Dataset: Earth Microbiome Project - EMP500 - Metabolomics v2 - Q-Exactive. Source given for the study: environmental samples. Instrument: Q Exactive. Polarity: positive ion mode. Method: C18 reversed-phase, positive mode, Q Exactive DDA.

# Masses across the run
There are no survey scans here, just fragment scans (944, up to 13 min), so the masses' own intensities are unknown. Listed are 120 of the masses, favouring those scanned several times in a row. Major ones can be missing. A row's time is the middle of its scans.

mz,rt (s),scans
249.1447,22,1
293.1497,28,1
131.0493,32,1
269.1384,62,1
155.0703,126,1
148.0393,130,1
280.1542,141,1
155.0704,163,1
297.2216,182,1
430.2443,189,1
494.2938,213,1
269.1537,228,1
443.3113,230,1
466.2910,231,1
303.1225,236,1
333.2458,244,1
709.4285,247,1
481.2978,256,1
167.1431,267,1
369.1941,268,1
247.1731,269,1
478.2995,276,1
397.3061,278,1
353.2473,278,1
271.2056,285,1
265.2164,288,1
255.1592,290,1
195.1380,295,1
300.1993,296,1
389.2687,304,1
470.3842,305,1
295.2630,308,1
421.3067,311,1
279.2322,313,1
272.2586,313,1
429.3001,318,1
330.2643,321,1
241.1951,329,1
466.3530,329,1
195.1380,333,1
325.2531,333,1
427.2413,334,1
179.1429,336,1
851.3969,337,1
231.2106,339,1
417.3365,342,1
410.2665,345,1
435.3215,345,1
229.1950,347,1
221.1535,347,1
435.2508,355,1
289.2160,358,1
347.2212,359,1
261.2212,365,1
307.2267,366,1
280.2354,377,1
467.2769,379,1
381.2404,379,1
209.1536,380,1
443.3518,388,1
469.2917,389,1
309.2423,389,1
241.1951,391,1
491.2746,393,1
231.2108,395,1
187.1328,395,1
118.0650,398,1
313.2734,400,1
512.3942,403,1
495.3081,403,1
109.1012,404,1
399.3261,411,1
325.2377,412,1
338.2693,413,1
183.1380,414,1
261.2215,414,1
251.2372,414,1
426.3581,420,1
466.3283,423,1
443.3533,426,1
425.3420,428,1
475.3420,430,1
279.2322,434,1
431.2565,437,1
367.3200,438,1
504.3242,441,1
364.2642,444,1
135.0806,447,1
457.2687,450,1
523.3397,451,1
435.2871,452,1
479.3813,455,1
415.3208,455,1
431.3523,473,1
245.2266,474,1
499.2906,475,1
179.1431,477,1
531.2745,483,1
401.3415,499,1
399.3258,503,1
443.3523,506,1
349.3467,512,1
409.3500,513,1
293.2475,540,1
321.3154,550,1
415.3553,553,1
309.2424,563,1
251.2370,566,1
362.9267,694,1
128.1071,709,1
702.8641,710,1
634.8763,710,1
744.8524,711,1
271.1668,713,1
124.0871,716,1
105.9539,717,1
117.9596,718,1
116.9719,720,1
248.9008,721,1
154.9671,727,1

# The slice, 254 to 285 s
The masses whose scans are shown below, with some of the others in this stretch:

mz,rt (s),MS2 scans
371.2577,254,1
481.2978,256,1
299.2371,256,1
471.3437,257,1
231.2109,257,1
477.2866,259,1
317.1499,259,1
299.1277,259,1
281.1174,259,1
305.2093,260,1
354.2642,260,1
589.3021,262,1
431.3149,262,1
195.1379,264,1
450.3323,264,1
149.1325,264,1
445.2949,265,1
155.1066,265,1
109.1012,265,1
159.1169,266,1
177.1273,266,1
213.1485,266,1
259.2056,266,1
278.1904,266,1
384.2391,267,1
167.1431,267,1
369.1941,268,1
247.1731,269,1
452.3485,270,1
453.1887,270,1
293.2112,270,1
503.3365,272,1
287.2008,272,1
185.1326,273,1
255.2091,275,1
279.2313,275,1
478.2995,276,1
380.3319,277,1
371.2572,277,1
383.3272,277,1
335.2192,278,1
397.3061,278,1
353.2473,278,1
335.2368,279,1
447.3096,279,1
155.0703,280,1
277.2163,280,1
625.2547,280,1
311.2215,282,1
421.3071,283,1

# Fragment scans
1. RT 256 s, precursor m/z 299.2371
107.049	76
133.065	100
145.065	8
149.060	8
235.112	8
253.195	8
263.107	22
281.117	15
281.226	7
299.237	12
The ion is C21H31O+. This scan alone may not settle the call. (p = 0.97).
Assigned peaks: 299.237 C21H31O+ precursor; 281.226 C21H29+; 253.195 C19H25+; 145.065 C10H9O+; 133.065 C9H9O+; 107.049 C7H7O+
Possible structures for C21H32O2 [M+H-H2O]+ (probability): 5beta-pregnan-3,20-dione, CC(=O)C1CCC2C3CCC4CC(=O)CCC4(C)C3CCC12C (0.26); C=C1CCC2C3CCC4CC(C)(O)CCC4(C=O)C3CCC12C (0.03); something else (0.71)

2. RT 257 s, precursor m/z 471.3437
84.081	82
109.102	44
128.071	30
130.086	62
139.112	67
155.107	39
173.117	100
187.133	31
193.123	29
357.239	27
Best ion formula, uncertain: C25H47N2O6+. (p = 0.52).
Assigned peaks: 357.239 C18H33N2O5+; 193.123 C12H17O2+; 187.133 C10H19O3+; 173.117 C9H17O3+; 155.107 C9H15O2+; 139.112 C9H15O+; 130.086 C6H12NO2+; 128.071 C6H10NO2+; 109.102 C8H13+; 84.081 C5H10N+
Possible structures for C25H46N2O6 [M+H]+ (probability): CCCCCCCCCCCC(=O)NCCCCC(NC(=O)CCCCCC(=O)O)C(=O)O (0.16); CCC(=O)NCCCCC(NC(=O)CCCCCCCCCCCCCCC(=O)O)C(=O)O (0.07); COC(=O)CCCCCCCCCCCCCCC(=O)NCCCCC(NC(C)=O)C(=O)O (0.04); something else (0.73)

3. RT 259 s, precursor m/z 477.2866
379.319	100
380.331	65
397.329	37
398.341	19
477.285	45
Best ion formula, uncertain: C27H42NO4S+. The selected precursor is its M+1 isotope peak.

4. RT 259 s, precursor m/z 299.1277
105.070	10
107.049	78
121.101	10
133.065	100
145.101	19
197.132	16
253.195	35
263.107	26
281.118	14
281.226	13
[M+H]+ of C18H18O4, probably Enterolactone, O=C1OCC(Cc2cccc(O)c2)C1Cc1cccc(O)c1. (p = 0.73). Likely class: Furanoid lignans.
Assigned peaks: 281.118 C18H17O3+; 263.107 C18H15O2+; 197.132 C15H17+; 145.101 C11H13+; 133.065 C9H9O+; 107.049 C7H7O+ (piece *Cc1cccc(O)c1); 105.070 C8H9+
Possible structures for C18H18O4 [M+H]+ (probability): Enterolactone, O=C1OCC(Cc2cccc(O)c2)C1Cc1cccc(O)c1 (0.73); 4,5-bis[(3-hydroxyphenyl)methyl]oxolan-3-one, O=C1COC(Cc2cccc(O)c2)C1Cc1cccc(O)c1 (0.04); something else (0.23)

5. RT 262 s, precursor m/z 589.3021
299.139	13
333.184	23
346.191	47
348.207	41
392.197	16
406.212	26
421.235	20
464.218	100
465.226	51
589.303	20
C33H41N4O6+; most likely C33H40N4O6 as [M+H]+. No structure assigned. (p = 0.84). Likely class: Tetrapyrroles and derivatives.
Assigned peaks: 589.303 C33H41N4O6+ precursor; 464.218 C26H30N3O5+; 421.235 C25H31N3O3+•; 406.212 C24H28N3O3+; 392.197 C23H26N3O3+; 348.207 C22H26N3O+; 346.191 C22H24N3O+; 333.184 C21H23N3O+•; 299.139 C17H19N2O3+
Possible structures for C33H40N4O6 [M+H]+ (probability): CC=C1C(=CC2=NC(=Cc3[nH]c(CC4NC(=O)C(CC)=C4C)c(C)c3CCC(=O)O)C(CCC(=O)O)=C2C)NC(=O)C1C (in silico) (0.10); something else (0.90)

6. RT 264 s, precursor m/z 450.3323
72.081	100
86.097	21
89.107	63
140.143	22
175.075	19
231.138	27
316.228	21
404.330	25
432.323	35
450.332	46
Formula only (level 4): C25H43N3O4, [M+H]+.
Assigned peaks: 450.332 C25H44N3O4+ precursor; 432.323 C25H42N3O3+; 316.228 C20H30NO2+; 231.138 C15H19O2+; 175.075 C11H11O2+; 140.143 C9H18N+; 89.107 C4H13N2+; 86.097 C5H12N+; 72.081 C4H10N+

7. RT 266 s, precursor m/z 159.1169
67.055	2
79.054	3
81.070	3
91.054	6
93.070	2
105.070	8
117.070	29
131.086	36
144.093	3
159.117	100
The ion is C12H15+. (p = 1.00).
Assigned peaks: 159.117 C12H15+ precursor; 131.086 C10H11+; 117.070 C9H9+; 105.070 C8H9+; 93.070 C7H9+; 91.054 C7H7+; 81.070 C6H9+; 79.054 C6H7+; 67.055 C5H7+

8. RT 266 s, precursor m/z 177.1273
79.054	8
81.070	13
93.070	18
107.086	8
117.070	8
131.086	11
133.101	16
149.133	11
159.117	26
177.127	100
The ion is C12H17O+. (p = 1.00).
Assigned peaks: 177.127 C12H17O+ precursor; 159.117 C12H15+; 149.133 C11H17+; 133.101 C10H13+; 131.086 C10H11+; 117.070 C9H9+; 107.086 C8H11+; 93.070 C7H9+; 81.070 C6H9+; 79.054 C6H7+

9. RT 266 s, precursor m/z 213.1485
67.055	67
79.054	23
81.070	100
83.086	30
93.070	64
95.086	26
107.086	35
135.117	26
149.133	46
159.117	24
The ion is C12H21O3+. (p = 1.00).
Assigned peaks: 159.117 C12H15+; 149.133 C11H17+; 135.117 C10H15+; 107.086 C8H11+; 95.086 C7H11+; 93.070 C7H9+; 83.086 C6H11+; 81.070 C6H9+; 79.054 C6H7+; 67.055 C5H7+

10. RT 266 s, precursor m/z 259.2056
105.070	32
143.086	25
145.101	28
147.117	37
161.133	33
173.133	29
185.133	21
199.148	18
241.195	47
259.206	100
The ion is C18H27O+. (p = 1.00). Likely class: Fatty Acyls.
Assigned peaks: 259.206 C18H27O+ precursor; 241.195 C18H25+; 199.148 C15H19+; 185.133 C14H17+; 173.133 C13H17+; 161.133 C12H17+; 147.117 C11H15+; 145.101 C11H13+; 143.086 C11H11+; 105.070 C8H9+

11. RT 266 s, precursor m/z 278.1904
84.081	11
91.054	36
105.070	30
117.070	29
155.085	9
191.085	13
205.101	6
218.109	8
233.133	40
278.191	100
[M+H]+, C20H23N, CN(C)CCC=C1c2ccccc2CCc2ccccc21, Amitriptyline [level 2]. Belongs to Benzenoids > Dibenzocycloheptenes.
Assigned peaks: 278.191 C20H24N+ precursor; 233.133 C18H17+; 218.109 C17H14+•; 205.101 C16H13+ (piece *C=C1c2ccccc2CCc2ccccc21); 191.085 C15H11+; 155.085 C12H11+; 117.070 C9H9+; 105.070 C8H9+; 91.054 C7H7+ benzyl/tropylium; 84.081 C5H10N+

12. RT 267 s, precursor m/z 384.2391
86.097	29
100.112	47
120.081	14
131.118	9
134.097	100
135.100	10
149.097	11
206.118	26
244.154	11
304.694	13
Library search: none. Ranked ion formulas (unconfirmed): C21H30N5O2+ 0.47; C20H34NO6+ 0.18. Fragments with one fitting formula: 149.097 C10H13O+, 134.097 C9H12N+, 131.118 C6H15N2O+, 120.081 C8H10N+, 100.112 C6H14N+, 86.097 C5H12N+. Possible markers: 86.097 (leucine or isoleucine immonium).

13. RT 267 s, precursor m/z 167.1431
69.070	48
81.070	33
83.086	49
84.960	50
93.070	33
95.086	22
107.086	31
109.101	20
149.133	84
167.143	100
The ion is C11H19O+. (p = 1.00).
Assigned peaks: 167.143 C11H19O+ precursor; 149.133 C11H17+; 109.101 C8H13+; 107.086 C8H11+; 95.086 C7H11+; 93.070 C7H9+; 83.086 C6H11+; 81.070 C6H9+; 69.070 C5H9+

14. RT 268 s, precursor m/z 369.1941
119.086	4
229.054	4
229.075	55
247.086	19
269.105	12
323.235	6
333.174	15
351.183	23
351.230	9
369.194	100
Likely metal adduct ion. (p = 0.60)

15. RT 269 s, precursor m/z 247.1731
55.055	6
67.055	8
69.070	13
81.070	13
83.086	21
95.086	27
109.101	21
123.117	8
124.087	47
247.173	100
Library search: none. Formula: undetermined. Fragments with one fitting formula: 83.086 C6H11+, 69.070 C5H9+, 55.055 C4H7+.

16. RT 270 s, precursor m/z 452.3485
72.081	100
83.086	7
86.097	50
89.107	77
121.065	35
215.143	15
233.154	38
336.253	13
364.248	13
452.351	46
Best ion formula, uncertain: C25H46N3O4+. This ion alone may not settle the call. (p = 0.71).
Assigned peaks: 452.351 C25H46N3O4+ precursor; 364.248 C21H34NO4+; 336.253 C20H34NO3+; 233.154 C15H21O2+; 215.143 C15H19O+; 121.065 C8H9O+; 89.107 C4H13N2+; 86.097 C5H12N+; 83.086 C6H11+; 72.081 C4H10N+

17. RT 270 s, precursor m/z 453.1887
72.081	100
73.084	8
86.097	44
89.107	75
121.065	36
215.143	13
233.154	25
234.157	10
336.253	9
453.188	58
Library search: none. Ranked ion formulas (unconfirmed): C22H25N6O5+ 0.18. Fragments with one fitting formula: 121.065 C8H9O+, 89.107 C4H13N2+, 86.097 C5H12N+, 72.081 C4H10N+. Possible markers: 86.097 (leucine or isoleucine immonium).

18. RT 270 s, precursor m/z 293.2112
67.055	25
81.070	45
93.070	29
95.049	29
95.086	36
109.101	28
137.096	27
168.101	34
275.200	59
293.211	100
The ion is C18H29O3+. (p = 1.00). Likely class: Fatty Acyls.
Assigned peaks: 293.211 C18H29O3+ precursor; 275.200 C18H27O2+; 137.096 C9H13O+; 109.101 C8H13+; 95.086 C7H11+; 95.049 C6H7O+; 93.070 C7H9+; 81.070 C6H9+; 67.055 C5H7+

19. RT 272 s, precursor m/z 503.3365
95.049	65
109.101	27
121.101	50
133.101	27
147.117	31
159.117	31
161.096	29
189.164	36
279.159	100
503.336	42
The ion is C30H47O6+. (p = 0.99).
Assigned peaks: 503.336 C30H47O6+ precursor; 279.159 C16H23O4+; 189.164 C14H21+; 161.096 C11H13O+; 159.117 C12H15+; 147.117 C11H15+; 133.101 C10H13+; 109.101 C8H13+; 95.049 C6H7O+

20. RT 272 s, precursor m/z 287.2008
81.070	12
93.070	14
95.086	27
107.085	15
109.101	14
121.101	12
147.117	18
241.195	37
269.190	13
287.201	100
The ion is C19H27O2+. (p = 1.00).
Assigned peaks: 287.201 C19H27O2+ precursor; 269.190 C19H25O+; 241.195 C18H25+; 147.117 C11H15+; 109.101 C8H13+; 107.085 C8H11+; 95.086 C7H11+; 93.070 C7H9+; 81.070 C6H9+

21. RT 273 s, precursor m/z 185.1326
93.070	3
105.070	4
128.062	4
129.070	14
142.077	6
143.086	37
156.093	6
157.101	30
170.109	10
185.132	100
The ion is C14H17+. (p = 1.00).
Assigned peaks: 185.132 C14H17+ precursor; 170.109 C13H14+•; 157.101 C12H13+; 156.093 C12H12+•; 143.086 C11H11+; 142.077 C11H10+•; 129.070 C10H9+; 128.062 C10H8+•; 105.070 C8H9+; 93.070 C7H9+

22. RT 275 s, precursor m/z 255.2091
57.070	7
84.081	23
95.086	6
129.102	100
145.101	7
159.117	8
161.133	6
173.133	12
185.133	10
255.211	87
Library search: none. Formula: undetermined. Fragments with one fitting formula: 173.133 C13H17+, 161.133 C12H17+, 159.117 C12H15+, 145.101 C11H13+, 95.086 C7H11+, 57.070 C4H9+.

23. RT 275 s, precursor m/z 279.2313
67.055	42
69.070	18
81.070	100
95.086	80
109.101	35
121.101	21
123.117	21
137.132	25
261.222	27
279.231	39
The ion is C18H31O2+. (p = 1.00). Likely class: Fatty Acyls.
Assigned peaks: 279.231 C18H31O2+ precursor; 261.222 C18H29O+; 137.132 C10H17+; 123.117 C9H15+; 109.101 C8H13+; 95.086 C7H11+; 81.070 C6H9+; 69.070 C5H9+; 67.055 C5H7+

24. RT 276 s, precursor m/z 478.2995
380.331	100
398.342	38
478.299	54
Best ion formula, uncertain: C27H44NO4S+. This scan alone may not settle the call. (p = 0.85).
Assigned peaks: 478.299 C27H44NO4S+ precursor; 398.342 C27H44NO+; 380.331 C27H42N+

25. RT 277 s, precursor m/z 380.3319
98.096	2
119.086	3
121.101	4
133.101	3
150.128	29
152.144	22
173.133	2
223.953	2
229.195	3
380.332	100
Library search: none. Ranked ion formulas (unconfirmed): C27H42N+ 0.89. Under C27H42N+: assigned product ions: 229.195 C17H25+, 173.133 C13H17+, 152.144 C10H18N+, 150.128 C10H16N+, 133.101 C10H13+, 119.086 C9H11+, 98.096 C6H12N+.

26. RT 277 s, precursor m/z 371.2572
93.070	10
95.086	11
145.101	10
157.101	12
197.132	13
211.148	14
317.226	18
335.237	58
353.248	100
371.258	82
The ion is C24H35O3+. (p = 1.00). Likely class: Steroids and steroid derivatives.
Assigned peaks: 371.258 C24H35O3+ precursor; 353.248 C24H33O2+; 335.237 C24H31O+; 317.226 C24H29+; 211.148 C16H19+; 197.132 C15H17+; 157.101 C12H13+; 145.101 C11H13+; 95.086 C7H11+; 93.070 C7H9+

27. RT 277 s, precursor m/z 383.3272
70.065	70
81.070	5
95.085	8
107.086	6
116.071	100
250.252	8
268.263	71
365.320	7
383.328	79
C22H43N2O3+; most likely C22H42N2O3 as [M+H]+. No structure assigned. (p = 0.78). Likely class: Carboxylic acids and derivatives.
Assigned peaks: 383.328 C22H43N2O3+ precursor; 268.263 C17H34NO+; 250.252 C17H32N+; 116.071 C5H10NO2+; 107.086 C8H11+; 95.085 C7H11+; 81.070 C6H9+; 70.065 C4H8N+

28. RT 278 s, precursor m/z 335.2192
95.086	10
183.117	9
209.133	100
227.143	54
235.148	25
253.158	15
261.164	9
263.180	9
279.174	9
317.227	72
Best ion formula, uncertain: C20H31O4+. Much of the strong signal is not assigned to this ion.

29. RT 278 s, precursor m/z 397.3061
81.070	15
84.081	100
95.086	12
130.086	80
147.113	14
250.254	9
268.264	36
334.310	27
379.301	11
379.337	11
C22H41N2O4+; most likely C22H40N2O4 as [M+H]+. No structure assigned. (p = 0.82). Likely class: Carboxylic acids and derivatives.
Assigned peaks: 268.264 C17H34NO+; 147.113 C6H15N2O2+; 130.086 C6H12NO2+; 95.086 C7H11+; 84.081 C5H10N+; 81.070 C6H9+

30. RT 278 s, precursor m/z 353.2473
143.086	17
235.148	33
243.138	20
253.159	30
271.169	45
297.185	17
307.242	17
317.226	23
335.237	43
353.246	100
The ion is C24H33O2+. (p = 0.99). Likely class: Steroids and steroid derivatives.
Assigned peaks: 353.246 C24H33O2+ precursor; 335.237 C24H31O+; 317.226 C24H29+; 307.242 C23H31+; 297.185 C20H25O2+; 271.169 C18H23O2+; 253.159 C18H21O+; 243.138 C16H19O2+; 235.148 C18H19+; 143.086 C11H11+

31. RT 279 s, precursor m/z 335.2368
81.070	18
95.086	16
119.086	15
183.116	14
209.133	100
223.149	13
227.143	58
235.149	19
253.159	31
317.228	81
Best ion formula, uncertain: C24H31O+. May be an in-source fragment. (p = 0.85).
Assigned peaks: 253.159 C18H21O+; 235.149 C18H19+; 227.143 C16H19O+; 223.149 C17H19+; 209.133 C16H17+; 183.116 C14H15+; 119.086 C9H11+; 95.086 C7H11+; 81.070 C6H9+

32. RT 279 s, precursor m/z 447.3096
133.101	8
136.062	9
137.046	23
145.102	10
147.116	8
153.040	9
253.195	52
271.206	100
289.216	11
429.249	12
C27H43O5+; most likely C27H42O5 as [M+H]+. No structure assigned. (p = 0.83).
Assigned peaks: 289.216 C19H29O2+; 271.206 C19H27O+; 253.195 C19H25+; 147.116 C11H15+; 145.102 C11H13+; 133.101 C10H13+

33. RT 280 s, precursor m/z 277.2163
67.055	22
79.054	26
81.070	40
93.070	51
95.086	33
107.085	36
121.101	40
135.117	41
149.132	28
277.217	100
[M+H-H2O]+ of FA 18:3;O, C18H30O3; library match, given at the level the spectrum supports. Belongs to fatty acid.
Assigned peaks: 277.217 C18H29O2+ precursor; 149.132 C11H17+; 135.117 C10H15+; 107.085 C8H11+; 95.086 C7H11+; 93.070 C7H9+; 81.070 C6H9+; 79.054 C6H7+; 67.055 C5H7+

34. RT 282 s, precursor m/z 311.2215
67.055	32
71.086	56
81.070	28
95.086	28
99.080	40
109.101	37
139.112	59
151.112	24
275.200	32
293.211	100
The ion is C18H31O4+. (p = 1.00).
Assigned peaks: 293.211 C18H29O3+; 275.200 C18H27O2+; 151.112 C10H15O+; 139.112 C9H15O+; 109.101 C8H13+; 99.080 C6H11O+; 95.086 C7H11+; 81.070 C6H9+; 71.086 C5H11+; 67.055 C5H7+

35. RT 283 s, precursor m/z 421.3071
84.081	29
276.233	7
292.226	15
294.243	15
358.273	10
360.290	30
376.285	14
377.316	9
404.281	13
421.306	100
The ion is C24H41N2O4+. This scan alone may not settle the call. (p = 0.90).
Assigned peaks: 421.306 C24H41N2O4+ precursor; 404.281 C24H38NO4+; 377.316 C23H41N2O2+; 376.285 C23H38NO3+; 360.290 C23H38NO2+; 294.243 C18H32NO2+; 292.226 C18H30NO2+; 276.233 C18H30NO+; 84.081 C5H10N+

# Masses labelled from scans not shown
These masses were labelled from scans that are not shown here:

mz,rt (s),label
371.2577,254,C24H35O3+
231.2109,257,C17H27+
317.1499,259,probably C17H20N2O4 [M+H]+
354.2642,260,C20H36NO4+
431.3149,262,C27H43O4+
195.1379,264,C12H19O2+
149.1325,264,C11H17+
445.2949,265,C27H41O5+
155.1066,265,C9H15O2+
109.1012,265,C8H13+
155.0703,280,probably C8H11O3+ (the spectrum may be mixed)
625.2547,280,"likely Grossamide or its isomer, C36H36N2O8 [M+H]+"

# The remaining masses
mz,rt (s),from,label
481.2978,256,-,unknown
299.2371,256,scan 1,probably C21H31O+
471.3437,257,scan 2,tentatively C25H47N2O6+
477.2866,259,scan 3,perhaps an isotope peak of C27H42NO4S+
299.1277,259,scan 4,"likely Enterolactone, C18H18O4 [M+H]+"
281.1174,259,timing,probably [M+H-H2O]+ of the molecule that gives 299.1277 (likely Enterolactone)
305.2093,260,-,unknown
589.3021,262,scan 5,probably C33H40N4O6 [M+H]+
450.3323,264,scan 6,probably C25H43N3O4 [M+H]+
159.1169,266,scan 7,C12H15+
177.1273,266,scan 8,C12H17O+
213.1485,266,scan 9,C12H21O3+
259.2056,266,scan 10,C18H27O+
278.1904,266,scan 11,"putatively Amitriptyline, C20H23N [M+H]+"
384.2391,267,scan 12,unknown
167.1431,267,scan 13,C11H19O+
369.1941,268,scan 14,probably a metal adduct ion
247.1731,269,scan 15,unknown
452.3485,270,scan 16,tentatively C25H46N3O4+
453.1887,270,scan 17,unknown
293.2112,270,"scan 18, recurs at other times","C18H29O3+ (perhaps background, or a peak's tail)"
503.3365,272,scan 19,C30H47O6+
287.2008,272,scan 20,C19H27O2+
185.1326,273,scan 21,C14H17+
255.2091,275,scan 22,unknown
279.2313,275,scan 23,C18H31O2+
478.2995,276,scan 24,tentatively C27H44NO4S+
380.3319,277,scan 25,unknown
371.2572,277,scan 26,C24H35O3+
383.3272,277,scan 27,probably C22H42N2O3 [M+H]+
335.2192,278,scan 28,tentatively C20H31O4+ (the spectrum may be mixed)
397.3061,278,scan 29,probably C22H40N2O4 [M+H]+
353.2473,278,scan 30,C24H33O2+
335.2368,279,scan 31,tentatively C24H31O+
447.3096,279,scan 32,probably C27H42O5 [M+H]+
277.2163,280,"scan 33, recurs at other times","putatively FA 18:3;O, C18H30O3 [M+H-H2O]+ (perhaps background, or a peak's tail)"
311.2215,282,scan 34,C18H31O4+
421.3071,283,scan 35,probably C24H41N2O4+

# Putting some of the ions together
- At 259 s, 2 masses probably come from one molecule, likely Enterolactone (C18H18O4): 299.1277 [M+H]+ and 281.1174 [M+H-H2O]+.